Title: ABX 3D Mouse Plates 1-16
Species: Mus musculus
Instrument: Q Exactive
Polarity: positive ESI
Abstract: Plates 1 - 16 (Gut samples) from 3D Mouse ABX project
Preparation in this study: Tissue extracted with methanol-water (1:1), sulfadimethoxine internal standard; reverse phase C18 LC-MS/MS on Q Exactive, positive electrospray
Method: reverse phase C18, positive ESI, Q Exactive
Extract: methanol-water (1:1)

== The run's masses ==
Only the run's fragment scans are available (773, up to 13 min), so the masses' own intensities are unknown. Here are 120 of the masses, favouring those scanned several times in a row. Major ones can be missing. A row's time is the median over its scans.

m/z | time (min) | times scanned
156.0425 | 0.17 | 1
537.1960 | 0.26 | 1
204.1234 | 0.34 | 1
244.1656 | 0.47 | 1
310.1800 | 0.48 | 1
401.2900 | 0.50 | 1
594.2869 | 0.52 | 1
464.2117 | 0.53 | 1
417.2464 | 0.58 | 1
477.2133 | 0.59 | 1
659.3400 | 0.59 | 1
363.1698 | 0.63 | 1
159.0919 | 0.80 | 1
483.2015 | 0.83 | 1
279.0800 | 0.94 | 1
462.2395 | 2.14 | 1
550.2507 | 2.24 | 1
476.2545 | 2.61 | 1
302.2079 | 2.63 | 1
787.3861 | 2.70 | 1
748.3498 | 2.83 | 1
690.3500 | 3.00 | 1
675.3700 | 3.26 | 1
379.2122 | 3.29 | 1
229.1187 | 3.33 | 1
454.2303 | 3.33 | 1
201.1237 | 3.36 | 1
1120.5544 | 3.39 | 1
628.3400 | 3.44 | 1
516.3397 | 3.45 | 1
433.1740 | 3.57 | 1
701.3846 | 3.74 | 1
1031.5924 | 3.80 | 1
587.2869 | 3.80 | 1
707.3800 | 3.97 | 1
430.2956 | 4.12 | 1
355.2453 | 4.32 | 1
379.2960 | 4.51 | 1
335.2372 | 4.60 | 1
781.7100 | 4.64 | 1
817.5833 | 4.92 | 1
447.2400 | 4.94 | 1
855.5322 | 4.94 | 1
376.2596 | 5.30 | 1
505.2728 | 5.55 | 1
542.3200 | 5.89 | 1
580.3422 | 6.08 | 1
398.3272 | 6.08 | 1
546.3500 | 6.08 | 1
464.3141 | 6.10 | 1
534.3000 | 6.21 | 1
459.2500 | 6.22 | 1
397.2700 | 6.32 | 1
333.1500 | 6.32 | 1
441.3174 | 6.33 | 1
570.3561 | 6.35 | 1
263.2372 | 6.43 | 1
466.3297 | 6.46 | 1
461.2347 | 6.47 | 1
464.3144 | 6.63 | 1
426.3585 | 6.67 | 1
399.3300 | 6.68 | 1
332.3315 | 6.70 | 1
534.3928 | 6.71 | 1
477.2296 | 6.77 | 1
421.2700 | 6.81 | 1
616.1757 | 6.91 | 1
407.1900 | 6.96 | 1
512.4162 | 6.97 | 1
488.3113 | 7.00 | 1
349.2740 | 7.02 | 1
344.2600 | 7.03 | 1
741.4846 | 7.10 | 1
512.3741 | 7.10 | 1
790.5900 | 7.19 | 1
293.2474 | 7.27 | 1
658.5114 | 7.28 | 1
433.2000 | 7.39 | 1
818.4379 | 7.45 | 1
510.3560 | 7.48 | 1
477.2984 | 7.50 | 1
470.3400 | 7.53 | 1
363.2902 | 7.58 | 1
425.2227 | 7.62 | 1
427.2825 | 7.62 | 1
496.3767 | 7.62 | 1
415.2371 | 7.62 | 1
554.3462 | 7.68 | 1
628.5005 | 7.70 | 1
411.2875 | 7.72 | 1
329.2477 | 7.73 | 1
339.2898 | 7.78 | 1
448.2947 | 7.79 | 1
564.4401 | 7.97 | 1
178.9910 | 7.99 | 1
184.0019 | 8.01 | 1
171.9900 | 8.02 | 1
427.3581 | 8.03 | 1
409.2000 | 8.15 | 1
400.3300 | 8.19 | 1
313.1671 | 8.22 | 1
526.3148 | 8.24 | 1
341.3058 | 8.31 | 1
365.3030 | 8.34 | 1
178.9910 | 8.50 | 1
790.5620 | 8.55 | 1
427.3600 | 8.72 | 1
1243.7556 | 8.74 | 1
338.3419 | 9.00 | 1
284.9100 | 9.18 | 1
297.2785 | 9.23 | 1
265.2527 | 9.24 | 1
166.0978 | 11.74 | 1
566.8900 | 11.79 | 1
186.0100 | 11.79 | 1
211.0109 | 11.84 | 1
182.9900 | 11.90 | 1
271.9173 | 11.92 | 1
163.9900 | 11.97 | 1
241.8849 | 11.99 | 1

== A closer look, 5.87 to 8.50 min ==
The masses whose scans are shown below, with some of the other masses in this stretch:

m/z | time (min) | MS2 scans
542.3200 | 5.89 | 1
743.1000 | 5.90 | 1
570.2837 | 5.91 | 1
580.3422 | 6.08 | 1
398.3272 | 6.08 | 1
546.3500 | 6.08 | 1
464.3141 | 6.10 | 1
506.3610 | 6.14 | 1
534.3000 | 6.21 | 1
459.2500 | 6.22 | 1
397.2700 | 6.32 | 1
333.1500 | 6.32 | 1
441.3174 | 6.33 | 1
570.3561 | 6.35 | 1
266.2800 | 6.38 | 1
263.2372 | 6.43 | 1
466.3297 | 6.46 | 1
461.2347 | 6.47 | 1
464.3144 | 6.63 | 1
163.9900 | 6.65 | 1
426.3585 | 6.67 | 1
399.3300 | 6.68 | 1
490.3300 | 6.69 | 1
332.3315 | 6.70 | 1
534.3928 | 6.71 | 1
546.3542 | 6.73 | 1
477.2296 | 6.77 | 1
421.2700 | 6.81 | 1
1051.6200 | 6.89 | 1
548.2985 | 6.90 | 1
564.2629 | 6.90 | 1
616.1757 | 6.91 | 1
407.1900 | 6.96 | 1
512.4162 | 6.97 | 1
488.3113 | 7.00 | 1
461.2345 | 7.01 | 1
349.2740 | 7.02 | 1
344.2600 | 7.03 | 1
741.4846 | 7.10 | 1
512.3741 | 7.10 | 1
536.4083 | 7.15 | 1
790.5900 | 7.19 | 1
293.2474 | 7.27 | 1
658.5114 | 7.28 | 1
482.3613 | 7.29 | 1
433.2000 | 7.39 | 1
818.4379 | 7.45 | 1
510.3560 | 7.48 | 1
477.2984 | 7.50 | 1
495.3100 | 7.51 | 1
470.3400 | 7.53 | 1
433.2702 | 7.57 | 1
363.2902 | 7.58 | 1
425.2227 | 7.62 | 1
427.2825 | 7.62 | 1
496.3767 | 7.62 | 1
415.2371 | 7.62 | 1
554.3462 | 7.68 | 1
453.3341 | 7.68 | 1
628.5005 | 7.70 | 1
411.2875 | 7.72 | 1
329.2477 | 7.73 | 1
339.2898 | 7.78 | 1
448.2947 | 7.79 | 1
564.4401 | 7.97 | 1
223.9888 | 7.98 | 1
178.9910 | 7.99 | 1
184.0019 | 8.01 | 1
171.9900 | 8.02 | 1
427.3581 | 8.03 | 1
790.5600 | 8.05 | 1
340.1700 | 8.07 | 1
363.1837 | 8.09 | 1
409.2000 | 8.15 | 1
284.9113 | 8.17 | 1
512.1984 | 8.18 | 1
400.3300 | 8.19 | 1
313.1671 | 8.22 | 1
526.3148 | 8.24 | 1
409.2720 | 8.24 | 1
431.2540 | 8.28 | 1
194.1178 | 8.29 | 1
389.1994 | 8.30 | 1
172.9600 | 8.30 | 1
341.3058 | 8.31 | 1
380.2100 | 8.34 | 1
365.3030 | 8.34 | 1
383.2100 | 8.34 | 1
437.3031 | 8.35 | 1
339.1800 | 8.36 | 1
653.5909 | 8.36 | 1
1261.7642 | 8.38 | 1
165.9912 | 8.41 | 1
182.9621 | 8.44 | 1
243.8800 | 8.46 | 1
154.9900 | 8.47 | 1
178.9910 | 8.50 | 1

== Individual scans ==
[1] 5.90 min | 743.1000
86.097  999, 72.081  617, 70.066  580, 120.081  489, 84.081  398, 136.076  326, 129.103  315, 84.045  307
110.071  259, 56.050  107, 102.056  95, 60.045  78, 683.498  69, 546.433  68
Small ions: 120.081 C8H10N+, 86.097 C5H12N+, 84.081 C5H10N+, 72.081 C4H10N+, 70.066 C4H8N+. No confident formula. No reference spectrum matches.

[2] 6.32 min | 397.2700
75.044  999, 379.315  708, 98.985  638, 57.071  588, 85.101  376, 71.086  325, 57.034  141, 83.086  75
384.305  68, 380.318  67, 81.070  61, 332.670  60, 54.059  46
Fragments: 98.985 H4O4P+, 85.101 C6H13+, 75.044 C3H7O2+, 57.071 C4H9+. Likely the lipid LPA O-16:0 (C19H41O6P, [M+H]+). Confidence 0.74.

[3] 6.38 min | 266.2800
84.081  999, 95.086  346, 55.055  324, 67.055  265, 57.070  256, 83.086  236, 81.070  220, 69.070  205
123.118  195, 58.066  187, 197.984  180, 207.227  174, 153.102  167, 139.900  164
Small ions: 58.066 C3H8N+, 57.070 C4H9+, 55.055 C4H7+. No confident formula. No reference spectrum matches.

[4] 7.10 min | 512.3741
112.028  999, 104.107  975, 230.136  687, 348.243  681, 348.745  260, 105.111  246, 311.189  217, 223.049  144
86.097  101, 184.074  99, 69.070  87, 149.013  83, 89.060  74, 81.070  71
Small ions: 104.107 C5H14NO+, 89.060 C4H9O2+, 86.097 C5H12N+, 81.070 C6H9+, 69.070 C5H9+. No confident formula. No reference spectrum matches.

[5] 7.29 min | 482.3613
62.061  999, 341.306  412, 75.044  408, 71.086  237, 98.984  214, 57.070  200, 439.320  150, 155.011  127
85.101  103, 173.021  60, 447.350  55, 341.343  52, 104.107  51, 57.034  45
Peaks explained: 341.306 C21H41O3+, 75.044 C3H7O2+, 62.061 C2H8NO+. Likely the lipid LPE O-19:0 (C24H52NO6P, [M+H]+). Confidence 0.75.

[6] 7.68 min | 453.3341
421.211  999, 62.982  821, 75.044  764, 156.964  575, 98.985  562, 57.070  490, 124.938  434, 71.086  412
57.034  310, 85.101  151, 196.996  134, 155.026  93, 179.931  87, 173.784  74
Small ions: 85.101 C6H13+, 75.044 C3H7O2+, 71.086 C5H11+, 57.070 C4H9+, 57.034 C3H5O+. No confident formula. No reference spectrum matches.

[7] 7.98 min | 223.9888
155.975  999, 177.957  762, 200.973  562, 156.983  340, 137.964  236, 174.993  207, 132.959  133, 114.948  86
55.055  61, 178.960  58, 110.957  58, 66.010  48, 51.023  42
Reads as inorganic or metal-containing ion. Confidence 0.80.

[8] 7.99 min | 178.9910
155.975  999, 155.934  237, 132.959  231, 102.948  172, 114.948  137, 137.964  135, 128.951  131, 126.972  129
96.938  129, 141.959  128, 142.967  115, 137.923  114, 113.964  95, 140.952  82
Reads as inorganic or metal-containing ion. Confidence 0.80.

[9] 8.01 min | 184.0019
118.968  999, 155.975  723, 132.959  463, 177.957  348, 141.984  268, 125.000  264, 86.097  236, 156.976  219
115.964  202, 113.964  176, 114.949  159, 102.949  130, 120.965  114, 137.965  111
Reads as inorganic or metal-containing ion. Confidence 0.80.

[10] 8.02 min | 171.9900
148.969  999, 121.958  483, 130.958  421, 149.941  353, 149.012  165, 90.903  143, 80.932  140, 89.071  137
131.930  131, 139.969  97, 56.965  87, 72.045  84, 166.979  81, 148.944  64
Reads as inorganic or metal-containing ion. Confidence 0.80.

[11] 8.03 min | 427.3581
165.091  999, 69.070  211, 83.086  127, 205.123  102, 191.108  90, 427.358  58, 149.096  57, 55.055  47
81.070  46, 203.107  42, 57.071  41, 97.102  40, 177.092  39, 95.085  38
Fragment formulas: 205.123 C13H17O2+, 165.091 C10H13O2+, 83.086 C6H11+, 69.070 C5H9+. C29H47O2+; most likely C29H46O2 as [M+H]+. No structure assigned. Confidence 0.85. Likely class: Prenol lipids.
Structure candidates for C29H46O2 [M+H]+, most likely first:
CC(C)=CCCC(C)=CCCC(C)CCCC1(C)CCc2c(C)c(O)c(C)c(C)c2O1: 0.49
none of these: 0.51

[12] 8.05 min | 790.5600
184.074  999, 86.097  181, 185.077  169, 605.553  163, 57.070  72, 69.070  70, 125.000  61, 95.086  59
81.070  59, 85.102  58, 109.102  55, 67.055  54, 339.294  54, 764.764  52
Peaks explained: 184.074 C5H15NO4P+, 86.097 C5H12N+. C42H81NO10P+; most likely C42H80NO10P as [M+H]+. No structure assigned. Confidence 0.89.

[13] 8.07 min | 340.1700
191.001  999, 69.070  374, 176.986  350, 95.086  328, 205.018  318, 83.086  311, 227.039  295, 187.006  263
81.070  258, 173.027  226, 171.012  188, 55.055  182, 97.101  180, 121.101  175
Small ions: 95.086 C7H11+, 83.086 C6H11+, 81.070 C6H9+, 69.070 C5H9+, 55.055 C4H7+. No confident formula. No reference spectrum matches.

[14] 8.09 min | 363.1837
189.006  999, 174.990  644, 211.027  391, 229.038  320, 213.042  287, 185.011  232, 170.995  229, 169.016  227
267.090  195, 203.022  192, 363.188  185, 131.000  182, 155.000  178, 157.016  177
Reads as metal adduct ion. Confidence 0.92.

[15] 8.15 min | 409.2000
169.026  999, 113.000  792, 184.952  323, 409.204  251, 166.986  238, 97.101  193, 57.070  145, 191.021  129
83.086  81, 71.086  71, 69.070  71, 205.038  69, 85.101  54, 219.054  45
Small ions: 97.101 C7H13+, 83.086 C6H11+, 71.086 C5H11+, 69.070 C5H9+, 57.070 C4H9+. No confident formula. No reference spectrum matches.

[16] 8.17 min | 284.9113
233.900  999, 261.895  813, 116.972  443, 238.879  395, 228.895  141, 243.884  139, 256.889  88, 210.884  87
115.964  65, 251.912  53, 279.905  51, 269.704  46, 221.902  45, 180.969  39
Reads as inorganic or metal-containing ion. Confidence 0.80.

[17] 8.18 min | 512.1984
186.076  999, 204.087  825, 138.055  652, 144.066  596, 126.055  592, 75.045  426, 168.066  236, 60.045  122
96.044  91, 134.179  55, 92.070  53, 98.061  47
Assigned ions: 204.087 C8H14NO5+, 186.076 C8H12NO4+. [M+H-H2O]+ of C20H35NO15; probably Glycan Le-A Trisaccharide, CC(=O)NC1C(O)OC(CO)C(OC2OC(C)C(O)C(O)C2O)C1OC1OC(CO)C(O)C(O)C1O or a near isomer. Confidence 0.80. Likely class: Organooxygen compounds.

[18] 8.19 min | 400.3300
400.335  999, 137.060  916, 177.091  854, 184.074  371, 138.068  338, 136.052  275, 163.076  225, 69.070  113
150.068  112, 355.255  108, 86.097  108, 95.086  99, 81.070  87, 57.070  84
Small ions: 137.060 C8H9O2+, 95.086 C7H11+, 86.097 C5H12N+, 81.070 C6H9+, 69.070 C5H9+. No confident formula. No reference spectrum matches.

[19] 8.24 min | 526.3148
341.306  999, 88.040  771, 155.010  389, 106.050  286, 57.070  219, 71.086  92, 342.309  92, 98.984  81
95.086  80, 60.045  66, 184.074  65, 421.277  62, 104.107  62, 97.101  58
Assigned ions: 341.306 C21H41O3+, 155.010 C3H8O5P+, 106.050 C3H8NO3+, 88.040 C3H6NO2+, 71.086 C5H11+, 57.070 C4H9+. A weak lead: LPS 18:0, C24H48NO9P, [M+H]+. Confidence 0.91.

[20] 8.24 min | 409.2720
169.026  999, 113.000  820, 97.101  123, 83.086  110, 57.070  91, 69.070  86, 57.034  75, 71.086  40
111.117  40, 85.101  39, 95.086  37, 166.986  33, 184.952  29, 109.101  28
C20H42O6P+; most likely C20H41O6P as [M+H]+. No structure assigned. Confidence 0.90.
Structure candidates for C20H41O6P [M+H]+, most likely first:
CCCCCCCCCCCCCCCC1OCC(COP(=O)(O)OC)O1 (in silico): 0.19
none of these: 0.81

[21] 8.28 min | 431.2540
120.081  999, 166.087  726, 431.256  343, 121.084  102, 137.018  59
Elutes with scan 20, and the two masses fit one molecule, C20H41O6P, as [M+H]+ there and [M+Na]+ here. Without that clue: Best ion formula, uncertain: C24H35N2O5+. A better scan would help confirm this. Confidence 0.83.

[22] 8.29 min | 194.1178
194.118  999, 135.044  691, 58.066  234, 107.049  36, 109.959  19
Losses from the precursor: C3H9N to 135.044. [M]+ of C11H16NO2; best candidate, uncertain: (4-carboxyphenyl)methyl-trimethylazanium, C[N+](C)(C)Cc1ccc(C(=O)O)cc1. Confidence 0.58.
Structure candidates for C11H16NO2 [M]+, most likely first:
(4-carboxyphenyl)methyl-trimethylazanium, C[N+](C)(C)Cc1ccc(C(=O)O)cc1: 0.58
(3-carboxyphenyl)methyl-trimethylazanium, C[N+](C)(C)Cc1cccc(C(=O)O)c1: 0.06
none of these: 0.36

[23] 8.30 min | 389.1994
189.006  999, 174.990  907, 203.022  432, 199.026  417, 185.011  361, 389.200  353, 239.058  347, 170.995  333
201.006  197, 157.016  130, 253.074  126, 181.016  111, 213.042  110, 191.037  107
Reads as metal adduct ion. Confidence 0.86.

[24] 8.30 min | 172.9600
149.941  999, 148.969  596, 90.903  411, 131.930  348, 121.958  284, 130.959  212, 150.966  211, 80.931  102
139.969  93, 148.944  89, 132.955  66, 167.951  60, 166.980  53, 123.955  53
Reads as inorganic or metal-containing ion. Confidence 0.80.

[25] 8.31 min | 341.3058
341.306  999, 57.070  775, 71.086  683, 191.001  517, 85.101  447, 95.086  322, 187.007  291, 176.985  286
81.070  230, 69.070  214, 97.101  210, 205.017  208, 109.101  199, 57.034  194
Assigned product ions: 85.101 C6H13+, 71.086 C5H11+, 57.070 C4H9+. Likely the lipid MG 18:0 (C21H42O4, [M+H-H2O]+). Confidence 0.72.

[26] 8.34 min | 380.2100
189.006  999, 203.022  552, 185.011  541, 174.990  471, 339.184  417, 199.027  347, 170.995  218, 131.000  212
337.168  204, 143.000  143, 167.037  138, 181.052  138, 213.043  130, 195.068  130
Reads as metal adduct ion. Confidence 0.87.

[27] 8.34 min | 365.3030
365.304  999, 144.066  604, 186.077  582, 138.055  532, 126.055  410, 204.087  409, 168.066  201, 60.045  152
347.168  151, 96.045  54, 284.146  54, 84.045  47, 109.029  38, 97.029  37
Small ions: 144.066 C6H10NO3+, 138.055 C7H8NO2+, 126.055 C6H8NO2+, 96.045 C5H6NO+, 60.045 C2H6NO+. No confident formula. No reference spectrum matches.

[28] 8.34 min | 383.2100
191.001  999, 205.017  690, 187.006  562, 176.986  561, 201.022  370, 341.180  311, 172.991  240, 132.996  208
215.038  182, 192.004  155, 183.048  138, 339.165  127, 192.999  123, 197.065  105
Ranked ion formulas (unconfirmed): C17H35O7S+, score 0.28. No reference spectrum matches.

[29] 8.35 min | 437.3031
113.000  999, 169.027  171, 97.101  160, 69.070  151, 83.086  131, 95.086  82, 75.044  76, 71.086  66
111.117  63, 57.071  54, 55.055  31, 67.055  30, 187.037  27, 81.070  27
C22H46O6P+; most likely C22H45O6P as [M+H]+. No structure assigned. Confidence 0.82. Likely class: Glycerophospholipids.
Structure candidates for C22H45O6P [M+H]+, most likely first:
CCCCCCCCC=CCCCCCCCCOCC(O)COP(=O)(O)OC (in silico): 0.18
none of these: 0.82

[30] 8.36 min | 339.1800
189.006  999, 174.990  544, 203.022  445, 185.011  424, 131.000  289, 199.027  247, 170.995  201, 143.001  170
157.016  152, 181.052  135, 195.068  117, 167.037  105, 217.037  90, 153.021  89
Reads as metal adduct ion. Confidence 0.66.

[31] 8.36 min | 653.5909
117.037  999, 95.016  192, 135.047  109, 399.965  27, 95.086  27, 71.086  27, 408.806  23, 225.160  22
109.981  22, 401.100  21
Ranked ion formulas (unconfirmed): C41H81O3S+, score 0.74. If right, neutral C41H80O3S, [M+H]+. Assuming C41H81O3S+: assigned ions: 135.047 C5H11O2S+, 117.037 C5H9OS+, 95.016 C2H7O2S+. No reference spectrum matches.

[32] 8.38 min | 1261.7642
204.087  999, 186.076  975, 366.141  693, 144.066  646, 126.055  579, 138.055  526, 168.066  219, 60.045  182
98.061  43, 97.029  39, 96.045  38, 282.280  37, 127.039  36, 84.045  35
Best ion formula, uncertain: C60H113N2O25+. Another ion of the same compound would help confirm this. Confidence 0.71.

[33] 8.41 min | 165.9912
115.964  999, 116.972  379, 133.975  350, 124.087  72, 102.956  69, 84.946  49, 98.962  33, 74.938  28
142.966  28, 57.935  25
Reads as inorganic or metal-containing ion. Confidence 0.80.

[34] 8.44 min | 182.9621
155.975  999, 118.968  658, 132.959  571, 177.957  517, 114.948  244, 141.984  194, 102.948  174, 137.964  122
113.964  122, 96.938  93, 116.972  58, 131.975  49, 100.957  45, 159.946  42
Reads as inorganic or metal-containing ion. Confidence 0.80.

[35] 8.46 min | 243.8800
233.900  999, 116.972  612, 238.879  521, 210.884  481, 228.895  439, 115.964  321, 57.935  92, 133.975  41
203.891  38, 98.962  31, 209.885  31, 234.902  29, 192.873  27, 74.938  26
Reads as inorganic or metal-containing ion. Confidence 0.80.

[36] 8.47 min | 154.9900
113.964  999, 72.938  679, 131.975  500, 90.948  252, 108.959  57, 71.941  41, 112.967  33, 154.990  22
Reads as inorganic or metal-containing ion. Confidence 0.80.

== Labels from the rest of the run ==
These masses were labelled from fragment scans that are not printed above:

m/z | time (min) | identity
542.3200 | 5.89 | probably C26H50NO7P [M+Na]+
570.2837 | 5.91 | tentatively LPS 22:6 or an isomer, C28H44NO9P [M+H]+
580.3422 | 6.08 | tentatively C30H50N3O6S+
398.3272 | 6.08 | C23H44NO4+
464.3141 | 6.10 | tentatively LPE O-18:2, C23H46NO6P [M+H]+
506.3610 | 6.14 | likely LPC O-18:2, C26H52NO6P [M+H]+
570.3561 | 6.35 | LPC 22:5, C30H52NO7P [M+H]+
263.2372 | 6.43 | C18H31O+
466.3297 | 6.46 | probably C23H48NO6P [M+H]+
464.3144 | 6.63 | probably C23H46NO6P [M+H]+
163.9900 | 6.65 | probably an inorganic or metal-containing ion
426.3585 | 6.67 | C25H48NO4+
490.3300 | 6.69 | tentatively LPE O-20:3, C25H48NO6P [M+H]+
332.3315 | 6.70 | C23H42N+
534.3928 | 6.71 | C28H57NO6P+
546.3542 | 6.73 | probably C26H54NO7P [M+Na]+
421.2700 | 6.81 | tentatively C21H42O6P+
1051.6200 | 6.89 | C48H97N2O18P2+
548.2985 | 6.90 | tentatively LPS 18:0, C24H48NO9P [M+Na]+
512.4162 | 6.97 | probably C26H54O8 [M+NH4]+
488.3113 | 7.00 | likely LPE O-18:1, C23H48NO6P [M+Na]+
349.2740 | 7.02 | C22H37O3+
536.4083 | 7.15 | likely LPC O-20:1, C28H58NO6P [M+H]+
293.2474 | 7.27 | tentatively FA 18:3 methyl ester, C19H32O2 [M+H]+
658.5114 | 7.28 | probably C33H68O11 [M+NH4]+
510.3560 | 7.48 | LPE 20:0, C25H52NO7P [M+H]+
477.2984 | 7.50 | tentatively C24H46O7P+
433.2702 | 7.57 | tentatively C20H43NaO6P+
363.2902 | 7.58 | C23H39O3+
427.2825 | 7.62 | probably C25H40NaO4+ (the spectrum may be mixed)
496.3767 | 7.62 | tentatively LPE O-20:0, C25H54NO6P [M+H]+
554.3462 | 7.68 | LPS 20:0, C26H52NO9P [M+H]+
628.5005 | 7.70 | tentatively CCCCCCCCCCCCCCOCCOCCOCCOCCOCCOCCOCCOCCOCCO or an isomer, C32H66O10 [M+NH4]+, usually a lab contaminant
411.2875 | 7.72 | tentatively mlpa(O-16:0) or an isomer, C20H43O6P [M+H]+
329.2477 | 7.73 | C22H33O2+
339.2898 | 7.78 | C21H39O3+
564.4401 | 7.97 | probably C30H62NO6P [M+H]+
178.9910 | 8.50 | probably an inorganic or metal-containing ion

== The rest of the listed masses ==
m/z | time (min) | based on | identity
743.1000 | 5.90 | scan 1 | not assigned
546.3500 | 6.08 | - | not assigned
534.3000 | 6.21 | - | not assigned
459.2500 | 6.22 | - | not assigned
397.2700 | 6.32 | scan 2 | likely LPA O-16:0, C19H41O6P [M+H]+
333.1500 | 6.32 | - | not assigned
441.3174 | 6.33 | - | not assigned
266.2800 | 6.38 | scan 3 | not assigned
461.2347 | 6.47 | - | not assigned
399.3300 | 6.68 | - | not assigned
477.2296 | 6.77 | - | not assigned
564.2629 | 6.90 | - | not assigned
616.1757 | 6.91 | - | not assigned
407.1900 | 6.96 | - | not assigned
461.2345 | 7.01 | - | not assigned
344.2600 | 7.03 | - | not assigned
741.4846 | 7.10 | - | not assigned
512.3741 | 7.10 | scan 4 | not assigned
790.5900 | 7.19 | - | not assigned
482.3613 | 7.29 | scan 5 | likely LPE O-19:0, C24H52NO6P [M+H]+
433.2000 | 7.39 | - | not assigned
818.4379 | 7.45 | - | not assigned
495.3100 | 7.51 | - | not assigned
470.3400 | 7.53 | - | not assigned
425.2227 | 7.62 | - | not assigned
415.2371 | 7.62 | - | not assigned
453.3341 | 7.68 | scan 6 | not assigned
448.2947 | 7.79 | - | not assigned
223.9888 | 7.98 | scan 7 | probably an inorganic or metal-containing ion
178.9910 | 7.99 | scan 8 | probably an inorganic or metal-containing ion
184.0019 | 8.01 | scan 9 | probably an inorganic or metal-containing ion
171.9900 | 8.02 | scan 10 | probably an inorganic or metal-containing ion
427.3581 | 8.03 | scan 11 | probably C29H46O2 [M+H]+
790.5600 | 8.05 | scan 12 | probably C42H80NO10P [M+H]+
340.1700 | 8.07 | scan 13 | not assigned
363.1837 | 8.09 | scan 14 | probably a metal adduct ion
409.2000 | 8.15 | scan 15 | not assigned
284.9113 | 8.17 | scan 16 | probably an inorganic or metal-containing ion
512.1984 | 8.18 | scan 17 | likely Glycan Le-A Trisaccharide or an isomer, C20H35NO15 [M+H-H2O]+
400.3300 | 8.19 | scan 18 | not assigned
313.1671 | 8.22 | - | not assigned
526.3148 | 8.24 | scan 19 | tentatively LPS 18:0, C24H48NO9P [M+H]+
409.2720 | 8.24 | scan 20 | probably C20H41O6P [M+H]+
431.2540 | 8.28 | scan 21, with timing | tentatively C24H35N2O5+, though it may just be [M+Na]+ of the molecule that gives 409.2720 (C20H41O6P)
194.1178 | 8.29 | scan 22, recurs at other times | tentatively (4-carboxyphenyl)methyl-trimethylazanium, C11H16NO2 [M]+, usually a lab contaminant (perhaps background, or a peak's tail)
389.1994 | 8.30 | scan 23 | probably a metal adduct ion
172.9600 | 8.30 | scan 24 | probably an inorganic or metal-containing ion
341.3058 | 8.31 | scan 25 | likely MG 18:0, C21H42O4 [M+H-H2O]+
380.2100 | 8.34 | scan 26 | probably a metal adduct ion
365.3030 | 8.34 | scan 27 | not assigned
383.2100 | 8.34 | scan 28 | not assigned
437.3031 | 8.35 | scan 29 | probably C22H45O6P [M+H]+
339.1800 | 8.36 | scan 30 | probably a metal adduct ion
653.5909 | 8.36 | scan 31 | not assigned
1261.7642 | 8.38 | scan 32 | tentatively C60H113N2O25+
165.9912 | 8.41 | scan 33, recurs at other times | probably an inorganic or metal-containing ion (perhaps background, or a peak's tail)
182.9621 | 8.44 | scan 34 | probably an inorganic or metal-containing ion
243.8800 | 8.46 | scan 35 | probably an inorganic or metal-containing ion
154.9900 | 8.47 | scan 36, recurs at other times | probably an inorganic or metal-containing ion (perhaps background, or a peak's tail)